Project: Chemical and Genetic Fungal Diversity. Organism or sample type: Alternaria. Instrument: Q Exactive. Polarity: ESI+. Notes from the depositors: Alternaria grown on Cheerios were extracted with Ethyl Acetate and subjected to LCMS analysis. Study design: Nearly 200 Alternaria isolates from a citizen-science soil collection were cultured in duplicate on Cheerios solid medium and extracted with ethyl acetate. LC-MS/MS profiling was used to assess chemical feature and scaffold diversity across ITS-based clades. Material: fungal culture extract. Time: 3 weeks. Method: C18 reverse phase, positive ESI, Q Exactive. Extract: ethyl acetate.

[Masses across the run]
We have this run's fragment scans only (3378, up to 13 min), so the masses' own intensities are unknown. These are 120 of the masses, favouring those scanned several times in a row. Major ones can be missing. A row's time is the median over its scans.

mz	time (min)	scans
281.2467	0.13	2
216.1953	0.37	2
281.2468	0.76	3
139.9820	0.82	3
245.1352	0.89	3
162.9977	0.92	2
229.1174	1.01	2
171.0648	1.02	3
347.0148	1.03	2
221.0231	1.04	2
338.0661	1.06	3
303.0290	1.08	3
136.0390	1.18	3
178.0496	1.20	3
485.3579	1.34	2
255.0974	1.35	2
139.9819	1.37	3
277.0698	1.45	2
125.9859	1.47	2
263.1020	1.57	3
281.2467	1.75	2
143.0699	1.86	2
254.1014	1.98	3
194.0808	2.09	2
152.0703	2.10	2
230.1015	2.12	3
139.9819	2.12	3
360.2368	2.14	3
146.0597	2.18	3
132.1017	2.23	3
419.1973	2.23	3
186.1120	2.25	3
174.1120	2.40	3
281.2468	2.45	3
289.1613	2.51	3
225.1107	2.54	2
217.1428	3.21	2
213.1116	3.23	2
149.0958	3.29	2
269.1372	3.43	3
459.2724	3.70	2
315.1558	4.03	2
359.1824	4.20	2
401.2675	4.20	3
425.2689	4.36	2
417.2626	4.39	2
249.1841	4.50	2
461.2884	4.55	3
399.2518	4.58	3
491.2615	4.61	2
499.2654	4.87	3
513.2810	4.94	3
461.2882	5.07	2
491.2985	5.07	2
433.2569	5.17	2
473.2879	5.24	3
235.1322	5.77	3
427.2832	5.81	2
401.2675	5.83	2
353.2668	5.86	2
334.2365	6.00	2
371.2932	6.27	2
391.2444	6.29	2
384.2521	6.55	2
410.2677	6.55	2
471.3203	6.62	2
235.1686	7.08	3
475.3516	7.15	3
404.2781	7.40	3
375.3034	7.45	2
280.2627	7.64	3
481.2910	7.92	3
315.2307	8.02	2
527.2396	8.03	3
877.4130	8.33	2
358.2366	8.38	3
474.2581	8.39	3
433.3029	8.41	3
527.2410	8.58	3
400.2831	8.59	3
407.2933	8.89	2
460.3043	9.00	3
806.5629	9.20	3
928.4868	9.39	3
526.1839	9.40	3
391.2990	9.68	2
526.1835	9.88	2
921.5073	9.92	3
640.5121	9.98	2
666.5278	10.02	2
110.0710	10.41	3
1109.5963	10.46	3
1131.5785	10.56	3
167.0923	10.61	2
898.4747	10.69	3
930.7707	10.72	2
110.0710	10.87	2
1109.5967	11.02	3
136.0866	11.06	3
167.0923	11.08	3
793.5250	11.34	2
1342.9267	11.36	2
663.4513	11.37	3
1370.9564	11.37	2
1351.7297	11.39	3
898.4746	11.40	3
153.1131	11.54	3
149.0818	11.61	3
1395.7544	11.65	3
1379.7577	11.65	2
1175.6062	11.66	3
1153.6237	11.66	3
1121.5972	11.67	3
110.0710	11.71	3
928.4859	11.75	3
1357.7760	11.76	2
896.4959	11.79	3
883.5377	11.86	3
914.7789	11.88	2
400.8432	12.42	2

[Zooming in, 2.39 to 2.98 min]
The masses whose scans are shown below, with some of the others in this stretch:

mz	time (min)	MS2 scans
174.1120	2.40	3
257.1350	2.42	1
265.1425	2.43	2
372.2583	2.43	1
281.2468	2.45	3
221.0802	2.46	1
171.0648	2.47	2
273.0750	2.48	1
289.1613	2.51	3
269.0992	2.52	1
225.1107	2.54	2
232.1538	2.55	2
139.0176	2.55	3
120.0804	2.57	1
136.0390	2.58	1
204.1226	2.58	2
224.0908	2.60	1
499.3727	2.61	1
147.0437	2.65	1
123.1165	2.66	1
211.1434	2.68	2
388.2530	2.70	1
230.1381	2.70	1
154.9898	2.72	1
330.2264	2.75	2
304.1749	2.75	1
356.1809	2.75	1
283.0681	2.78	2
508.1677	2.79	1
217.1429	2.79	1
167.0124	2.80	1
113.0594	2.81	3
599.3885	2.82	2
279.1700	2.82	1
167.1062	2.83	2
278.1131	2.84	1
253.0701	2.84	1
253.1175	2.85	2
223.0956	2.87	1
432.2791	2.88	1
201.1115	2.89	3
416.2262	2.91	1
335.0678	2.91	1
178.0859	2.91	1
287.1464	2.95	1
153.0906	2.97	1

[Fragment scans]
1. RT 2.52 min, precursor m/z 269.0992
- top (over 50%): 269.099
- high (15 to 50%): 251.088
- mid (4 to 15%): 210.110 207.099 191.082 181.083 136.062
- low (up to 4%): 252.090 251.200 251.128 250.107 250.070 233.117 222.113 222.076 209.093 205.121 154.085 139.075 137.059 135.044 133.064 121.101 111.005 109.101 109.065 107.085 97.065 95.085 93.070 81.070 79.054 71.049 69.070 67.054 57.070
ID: Tentative composition C11H18NaO6+. This ion alone may not settle the call. Estimated probability 0.90.
Peaks:
m/z 269.099 C11H18NaO6+ precursor
m/z 251.088 C11H16NaO5+ (H2O lost)
m/z 207.099 C10H16NaO3+ (CH2O3 lost)
m/z 181.083 C8H14NaO3+ (C3H4O3 lost)
m/z 139.075 C8H11O2+
m/z 137.059 C8H9O2+
m/z 135.044 C8H7O2+
m/z 133.064 C9H9O+
m/z 111.005 C3H4NaO3+
m/z 109.101 C8H13+
m/z 109.065 C7H9O+
m/z 107.085 C8H11+
m/z 97.065 C6H9O+
m/z 95.085 C7H11+
m/z 93.070 C7H9+
m/z 81.070 C6H9+
m/z 79.054 C6H7+
m/z 71.049 C4H7O+
m/z 69.070 C5H9+
m/z 67.054 C5H7+
m/z 57.070 C4H9+

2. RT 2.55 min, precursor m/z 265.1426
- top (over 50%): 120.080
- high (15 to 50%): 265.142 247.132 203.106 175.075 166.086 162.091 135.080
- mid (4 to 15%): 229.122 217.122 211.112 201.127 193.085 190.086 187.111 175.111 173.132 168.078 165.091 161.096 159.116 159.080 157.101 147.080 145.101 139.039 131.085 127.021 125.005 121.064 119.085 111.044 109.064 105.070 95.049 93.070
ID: Precursor loses H2O to 247.132, CH2O2 + H2O to 201.127, C6H10O4 to 119.085. Small ions: 173.132 C13H17+, 159.116 C12H15+, 157.101 C12H13+, 145.101 C11H13+, 139.039 C7H7O3+, 135.080 C9H11O+, 131.085 C10H11+, 121.064 C8H9O+, 120.080 C8H10N+, 119.085 C9H11+, 111.044 C6H7O2+, 109.064 C7H9O+, 105.070 C8H9+, 95.049 C6H7O+, 93.070 C7H9+. Possible markers: 120.080 (phenylalanine immonium). No confident formula. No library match.

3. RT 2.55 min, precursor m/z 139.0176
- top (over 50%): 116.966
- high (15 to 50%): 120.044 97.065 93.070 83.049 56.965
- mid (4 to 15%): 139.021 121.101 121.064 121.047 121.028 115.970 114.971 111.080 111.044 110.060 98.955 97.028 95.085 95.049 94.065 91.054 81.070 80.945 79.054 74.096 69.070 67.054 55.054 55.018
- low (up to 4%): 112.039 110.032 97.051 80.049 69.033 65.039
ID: No confident formula. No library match.

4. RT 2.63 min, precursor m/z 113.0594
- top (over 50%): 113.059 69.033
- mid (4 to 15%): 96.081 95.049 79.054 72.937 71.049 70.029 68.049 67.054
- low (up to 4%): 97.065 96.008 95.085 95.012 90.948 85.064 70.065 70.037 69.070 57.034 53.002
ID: [M+H-H2O]+ of C6H10O3; best candidate, uncertain: (Hydroxyethyl)methacrylate, C=C(C)C(=O)OCCO. Estimated probability 0.66.
Peaks:
m/z 113.059 C6H9O2+ precursor
m/z 95.049 C6H7O+ (H2O lost)
m/z 71.049 C4H7O+ (C2H2O lost)
m/z 69.070 C5H9+ (CO2 lost)
m/z 69.033 C4H5O+ (C2H4O lost)
m/z 67.054 C5H7+ (CH2O2 lost)
Ranked candidates for C6H10O3 [M+H-H2O]+:
(Hydroxyethyl)methacrylate, C=C(C)C(=O)OCCO, p=0.66
not listed, p=0.34

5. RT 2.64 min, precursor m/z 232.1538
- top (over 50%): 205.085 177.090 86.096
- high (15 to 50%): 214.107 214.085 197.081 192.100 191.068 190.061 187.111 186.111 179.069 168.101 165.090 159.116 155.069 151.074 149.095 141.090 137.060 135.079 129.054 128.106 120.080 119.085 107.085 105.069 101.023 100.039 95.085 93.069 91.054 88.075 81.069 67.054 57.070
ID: Tentative composition C11H22NO4+. A better scan would help confirm this. Estimated probability 0.82.
Peaks:
m/z 186.111 C9H16NO3+ (C2H6O lost)
m/z 168.101 C9H14NO2+
m/z 165.090 C10H13O2+
m/z 155.069 C8H11O3+
m/z 151.074 C9H11O2+
m/z 141.090 C8H13O2+ (C3H9NO2 lost)
m/z 137.060 C8H9O2+
m/z 135.079 C9H11O+
m/z 129.054 C6H9O3+
m/z 128.106 C7H14NO+
m/z 120.080 C8H10N+
m/z 119.085 C9H11+
m/z 107.085 C8H11+
m/z 105.069 C8H9+
m/z 101.023 C4H5O3+
m/z 100.039 C4H6NO2+
m/z 95.085 C7H11+
m/z 93.069 C7H9+
m/z 91.054 C7H7+
m/z 88.075 C4H10NO+
m/z 86.096 C5H12N+
m/z 81.069 C6H9+
m/z 67.054 C5H7+
m/z 57.070 C4H9+

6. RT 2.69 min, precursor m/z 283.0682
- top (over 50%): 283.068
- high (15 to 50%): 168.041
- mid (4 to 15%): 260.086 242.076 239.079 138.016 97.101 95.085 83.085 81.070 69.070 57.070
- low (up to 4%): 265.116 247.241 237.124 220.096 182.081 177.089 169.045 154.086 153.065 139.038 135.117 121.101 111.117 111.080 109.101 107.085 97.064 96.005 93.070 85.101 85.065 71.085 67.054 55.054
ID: Tentative composition C13H12N2NaO4+. Estimated probability 0.56.
Peaks:
m/z 283.068 C13H12N2NaO4+ precursor
m/z 239.079 C12H12N2NaO2+ (CO2 lost)
m/z 168.041 C9H7NNaO+
m/z 153.065 C7H9N2O2+
m/z 139.038 C7H7O3+
m/z 138.016 C4H5NNaO3+
m/z 97.064 C6H9O+
m/z 96.005 C2H3NNaO2+
m/z 93.070 C7H9+
m/z 85.065 C5H9O+
m/z 81.070 C6H9+
m/z 69.070 C5H9+
m/z 67.054 C5H7+
m/z 55.054 C4H7+

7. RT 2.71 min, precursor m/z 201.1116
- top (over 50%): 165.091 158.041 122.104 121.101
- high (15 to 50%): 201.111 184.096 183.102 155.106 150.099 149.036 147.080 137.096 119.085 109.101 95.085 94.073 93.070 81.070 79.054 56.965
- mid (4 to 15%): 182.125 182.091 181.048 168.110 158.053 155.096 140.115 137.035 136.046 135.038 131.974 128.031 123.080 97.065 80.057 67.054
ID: Likely formula C10H16O4 ([M+H]+, ion C10H17O4+). Estimated probability 0.85.
Peaks:
m/z 201.111 C10H17O4+ precursor
m/z 165.091 C10H13O2+ (2 H2O lost)
m/z 155.106 C9H15O2+ (CH2O2 lost)
m/z 147.080 C10H11O+ (3 H2O lost)
m/z 137.096 C9H13O+ (CH2O2 + H2O lost)
m/z 123.080 C8H11O+ (C2H6O3 lost)
m/z 119.085 C9H11+
m/z 109.101 C8H13+ (C2H4O4 lost)
m/z 97.065 C6H9O+
m/z 95.085 C7H11+
m/z 93.070 C7H9+
m/z 81.070 C6H9+
m/z 79.054 C6H7+
m/z 67.054 C5H7+

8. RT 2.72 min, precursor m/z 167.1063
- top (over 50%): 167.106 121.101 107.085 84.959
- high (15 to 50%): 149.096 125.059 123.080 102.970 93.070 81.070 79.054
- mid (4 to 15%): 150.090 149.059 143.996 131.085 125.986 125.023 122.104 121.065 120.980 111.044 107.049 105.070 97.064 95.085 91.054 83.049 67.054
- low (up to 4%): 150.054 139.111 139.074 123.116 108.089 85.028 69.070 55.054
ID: The ion is C10H15O2+. Estimated probability 1.00.
Peaks:
m/z 167.106 C10H15O2+ precursor
m/z 149.096 C10H13O+ (H2O lost)
m/z 131.085 C10H11+ (2 H2O lost)
m/z 125.059 C7H9O2+ (C3H6 lost)
m/z 123.080 C8H11O+ (C2H4O lost)
m/z 121.065 C8H9O+ (C2H6O lost)
m/z 111.044 C6H7O2+ (C4H8 lost)
m/z 107.085 C8H11+ (C2H4O2 lost)
m/z 107.049 C7H7O+ (C3H8O lost)
m/z 105.070 C8H9+ (C2H6O2 lost)
m/z 97.064 C6H9O+ (C4H6O lost)
m/z 95.085 C7H11+ (C3H4O2 lost)
m/z 93.070 C7H9+ (C3H6O2 lost)
m/z 91.054 C7H7+ (C3H8O2 lost)
m/z 83.049 C5H7O+ (C5H8O lost)
m/z 81.070 C6H9+ (C4H6O2 lost)
m/z 79.054 C6H7+ (C4H8O2 lost)
m/z 67.054 C5H7+

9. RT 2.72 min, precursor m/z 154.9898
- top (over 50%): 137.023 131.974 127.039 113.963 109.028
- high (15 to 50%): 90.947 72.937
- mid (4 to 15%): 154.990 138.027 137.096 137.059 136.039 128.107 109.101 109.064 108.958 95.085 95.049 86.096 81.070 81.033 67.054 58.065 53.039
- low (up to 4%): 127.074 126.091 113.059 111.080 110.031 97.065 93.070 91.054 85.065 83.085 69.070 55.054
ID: Likely iron adduct ion: FeC4H7N2O+. Estimated probability 0.93.

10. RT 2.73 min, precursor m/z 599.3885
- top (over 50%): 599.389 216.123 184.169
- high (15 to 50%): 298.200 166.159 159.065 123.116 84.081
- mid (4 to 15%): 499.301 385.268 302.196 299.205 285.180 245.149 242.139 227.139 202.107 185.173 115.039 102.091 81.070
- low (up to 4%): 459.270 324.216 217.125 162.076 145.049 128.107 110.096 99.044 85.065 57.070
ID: Tentative composition C31H55N2O9+. Estimated probability 0.67.
Peaks:
m/z 599.389 C31H55N2O9+ precursor
m/z 499.301 C25H43N2O8+
m/z 385.268 C20H37N2O5+
m/z 302.196 C15H28NO5+
m/z 298.200 C16H28NO4+
m/z 285.180 C14H25N2O4+
m/z 245.149 C11H21N2O4+
m/z 242.139 C12H20NO4+
m/z 227.139 C11H19N2O3+
m/z 216.123 C10H18NO4+
m/z 202.107 C9H16NO4+
m/z 184.169 C11H22NO+
m/z 166.159 C11H20N+
m/z 159.065 C7H11O4+
m/z 123.116 C9H15+
m/z 115.039 C5H7O3+
m/z 102.091 C5H12NO+
m/z 84.081 C5H10N+
m/z 81.070 C6H9+

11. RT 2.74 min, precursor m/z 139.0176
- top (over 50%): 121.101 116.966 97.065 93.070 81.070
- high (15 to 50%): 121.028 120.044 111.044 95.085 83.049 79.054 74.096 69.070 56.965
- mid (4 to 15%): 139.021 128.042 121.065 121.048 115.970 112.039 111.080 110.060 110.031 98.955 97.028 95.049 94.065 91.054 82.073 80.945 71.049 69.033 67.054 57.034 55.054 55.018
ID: Small ions: 57.034 C3H5O+, 55.054 C4H7+. No confident formula. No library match.

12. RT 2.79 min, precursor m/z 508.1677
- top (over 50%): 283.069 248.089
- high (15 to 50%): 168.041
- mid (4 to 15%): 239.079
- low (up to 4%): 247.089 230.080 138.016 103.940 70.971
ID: Ranked ion formulas (unconfirmed): C24H27N3NaO8+, score 0.37. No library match.

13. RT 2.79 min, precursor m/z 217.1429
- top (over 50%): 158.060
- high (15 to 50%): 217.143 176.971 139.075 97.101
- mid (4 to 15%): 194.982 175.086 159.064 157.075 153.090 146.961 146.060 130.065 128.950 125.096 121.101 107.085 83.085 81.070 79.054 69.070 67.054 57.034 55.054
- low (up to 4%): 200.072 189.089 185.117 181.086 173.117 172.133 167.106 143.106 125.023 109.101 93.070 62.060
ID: The ion is C11H21O4+. A better scan would help confirm this. Much of the strong signal is not assigned to this ion.

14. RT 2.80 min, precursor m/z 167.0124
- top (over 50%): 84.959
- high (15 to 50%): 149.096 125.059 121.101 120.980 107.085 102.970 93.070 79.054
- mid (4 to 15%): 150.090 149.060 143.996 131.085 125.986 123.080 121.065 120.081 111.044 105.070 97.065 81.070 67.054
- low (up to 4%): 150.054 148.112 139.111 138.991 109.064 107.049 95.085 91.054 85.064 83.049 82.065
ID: Likely calcium adduct ion: CaC5H7N2O2+. A better scan would help confirm this. Estimated probability 0.87.

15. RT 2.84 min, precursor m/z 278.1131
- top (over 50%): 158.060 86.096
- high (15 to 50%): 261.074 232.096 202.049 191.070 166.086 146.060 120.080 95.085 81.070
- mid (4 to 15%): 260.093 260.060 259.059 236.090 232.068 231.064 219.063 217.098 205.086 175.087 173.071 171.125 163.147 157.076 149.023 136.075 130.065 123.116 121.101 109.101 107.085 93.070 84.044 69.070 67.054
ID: Small ions: 157.076 C10H9N2+, 136.075 C8H10NO+, 130.065 C9H8N+, 123.116 C9H15+, 120.080 C8H10N+, 109.101 C8H13+, 107.085 C8H11+, 95.085 C7H11+, 93.070 C7H9+, 86.096 C5H12N+, 84.044 C4H6NO+, 81.070 C6H9+, 69.070 C5H9+, 67.054 C5H7+. Possible markers: 120.080 (phenylalanine immonium), 86.096 (leucine or isoleucine immonium). Ranked ion formulas (unconfirmed): C13H16N3O4+, score 0.33. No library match.

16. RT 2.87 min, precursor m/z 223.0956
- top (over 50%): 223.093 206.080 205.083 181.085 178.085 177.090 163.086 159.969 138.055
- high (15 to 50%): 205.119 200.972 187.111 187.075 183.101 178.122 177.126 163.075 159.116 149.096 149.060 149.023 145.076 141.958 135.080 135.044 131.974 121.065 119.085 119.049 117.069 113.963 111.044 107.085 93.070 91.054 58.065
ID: Precursor loses C2H2O to 181.085, CH2O2 to 177.090, C2H4O2 to 163.075, C2H2O3 to 149.096. Small ions: 149.096 C10H13O+, 145.076 C9H9N2+, 135.080 C9H11O+, 121.065 C8H9O+, 119.085 C9H11+, 117.069 C9H9+, 111.044 C6H7O2+, 107.085 C8H11+, 93.070 C7H9+, 91.054 C7H7+, 58.065 C3H8N+. Possible markers: 91.054 (benzyl or tropylium). No confident formula. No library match.

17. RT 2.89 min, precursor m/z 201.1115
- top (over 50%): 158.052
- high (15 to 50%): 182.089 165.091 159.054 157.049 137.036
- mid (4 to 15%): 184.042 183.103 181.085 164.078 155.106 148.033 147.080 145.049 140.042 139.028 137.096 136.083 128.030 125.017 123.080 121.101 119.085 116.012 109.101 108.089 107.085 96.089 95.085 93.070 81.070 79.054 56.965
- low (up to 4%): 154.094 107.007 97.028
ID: Likely formula C10H16O4 ([M+H]+, ion C10H17O4+).

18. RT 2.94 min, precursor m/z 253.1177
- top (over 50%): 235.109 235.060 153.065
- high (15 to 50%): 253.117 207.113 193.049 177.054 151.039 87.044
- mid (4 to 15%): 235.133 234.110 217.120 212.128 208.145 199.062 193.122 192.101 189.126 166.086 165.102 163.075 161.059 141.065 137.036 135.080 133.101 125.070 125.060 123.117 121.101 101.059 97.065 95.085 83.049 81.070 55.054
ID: The ion is C12H17N2O4+. Estimated probability 1.00.
Peaks:
m/z 253.117 C12H17N2O4+ precursor
m/z 207.113 C11H15N2O2+ (CH2O2 lost)
m/z 193.049 C10H9O4+ (C2H8N2 lost)
m/z 192.101 C11H14NO2+ (CH3NO2 lost)
m/z 177.054 C10H9O3+ (C2H8N2O lost)
m/z 166.086 C9H12NO2+ (C3H5NO2 lost)
m/z 165.102 C9H13N2O+ (C3H4O3 lost)
m/z 163.075 C10H11O2+ (C2H6N2O2 lost)
m/z 161.059 C10H9O2+ (C2H8N2O2 lost)
m/z 153.065 C7H9N2O2+
m/z 151.039 C8H7O3+
m/z 141.065 C6H9N2O2+
m/z 135.080 C9H11O+
m/z 133.101 C10H13+
m/z 125.070 C6H9N2O+
m/z 125.060 C7H9O2+
m/z 123.117 C9H15+
m/z 101.059 C5H9O2+
m/z 97.065 C6H9O+
m/z 95.085 C7H11+
m/z 87.044 C4H7O2+
m/z 83.049 C5H7O+
m/z 81.070 C6H9+
m/z 55.054 C4H7+

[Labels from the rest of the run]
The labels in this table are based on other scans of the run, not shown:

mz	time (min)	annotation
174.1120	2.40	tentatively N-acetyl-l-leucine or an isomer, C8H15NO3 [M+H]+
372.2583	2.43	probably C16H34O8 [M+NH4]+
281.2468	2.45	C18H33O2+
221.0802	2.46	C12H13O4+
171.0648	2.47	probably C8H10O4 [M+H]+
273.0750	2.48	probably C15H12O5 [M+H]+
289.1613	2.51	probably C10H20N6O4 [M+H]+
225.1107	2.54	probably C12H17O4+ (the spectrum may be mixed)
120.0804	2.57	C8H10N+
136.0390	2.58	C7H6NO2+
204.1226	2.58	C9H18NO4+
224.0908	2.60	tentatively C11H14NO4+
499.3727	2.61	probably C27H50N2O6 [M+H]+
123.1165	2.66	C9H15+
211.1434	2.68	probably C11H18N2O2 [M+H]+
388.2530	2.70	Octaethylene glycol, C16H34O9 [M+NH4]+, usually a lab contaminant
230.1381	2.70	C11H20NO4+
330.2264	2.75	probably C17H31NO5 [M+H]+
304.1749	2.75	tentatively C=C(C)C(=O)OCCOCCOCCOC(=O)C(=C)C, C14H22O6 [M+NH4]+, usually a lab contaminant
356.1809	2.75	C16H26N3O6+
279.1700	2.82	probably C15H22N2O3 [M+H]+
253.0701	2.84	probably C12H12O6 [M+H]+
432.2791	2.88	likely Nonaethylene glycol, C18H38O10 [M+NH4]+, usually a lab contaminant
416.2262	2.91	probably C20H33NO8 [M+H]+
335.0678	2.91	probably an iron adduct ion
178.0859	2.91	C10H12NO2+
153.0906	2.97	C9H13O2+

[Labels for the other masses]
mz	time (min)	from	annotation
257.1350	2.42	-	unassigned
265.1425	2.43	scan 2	unassigned
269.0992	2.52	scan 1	tentatively C11H18NaO6+
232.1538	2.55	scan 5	tentatively C11H22NO4+
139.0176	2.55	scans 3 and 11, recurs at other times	unassigned (perhaps background, or a peak's tail)
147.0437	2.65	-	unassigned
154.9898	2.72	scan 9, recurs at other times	probably an iron adduct ion (perhaps background, or a peak's tail)
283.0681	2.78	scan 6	tentatively C13H12N2NaO4+
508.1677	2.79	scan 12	unassigned
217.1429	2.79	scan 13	probably C11H21O4+ (the spectrum may be mixed)
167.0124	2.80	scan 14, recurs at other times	probably a calcium adduct ion (perhaps background, or a peak's tail)
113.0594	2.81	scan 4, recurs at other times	tentatively (Hydroxyethyl)methacrylate, C6H10O3 [M+H-H2O]+, usually a lab contaminant (perhaps background, or a peak's tail)
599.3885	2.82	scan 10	tentatively C31H55N2O9+
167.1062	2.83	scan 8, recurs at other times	C10H15O2+ (perhaps background, or a peak's tail)
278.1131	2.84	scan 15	unassigned
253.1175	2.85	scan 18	C12H17N2O4+
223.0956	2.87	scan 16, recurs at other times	unassigned (perhaps background, or a peak's tail)
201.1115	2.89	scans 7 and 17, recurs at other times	probably C10H16O4 [M+H]+ (perhaps background, or a peak's tail)
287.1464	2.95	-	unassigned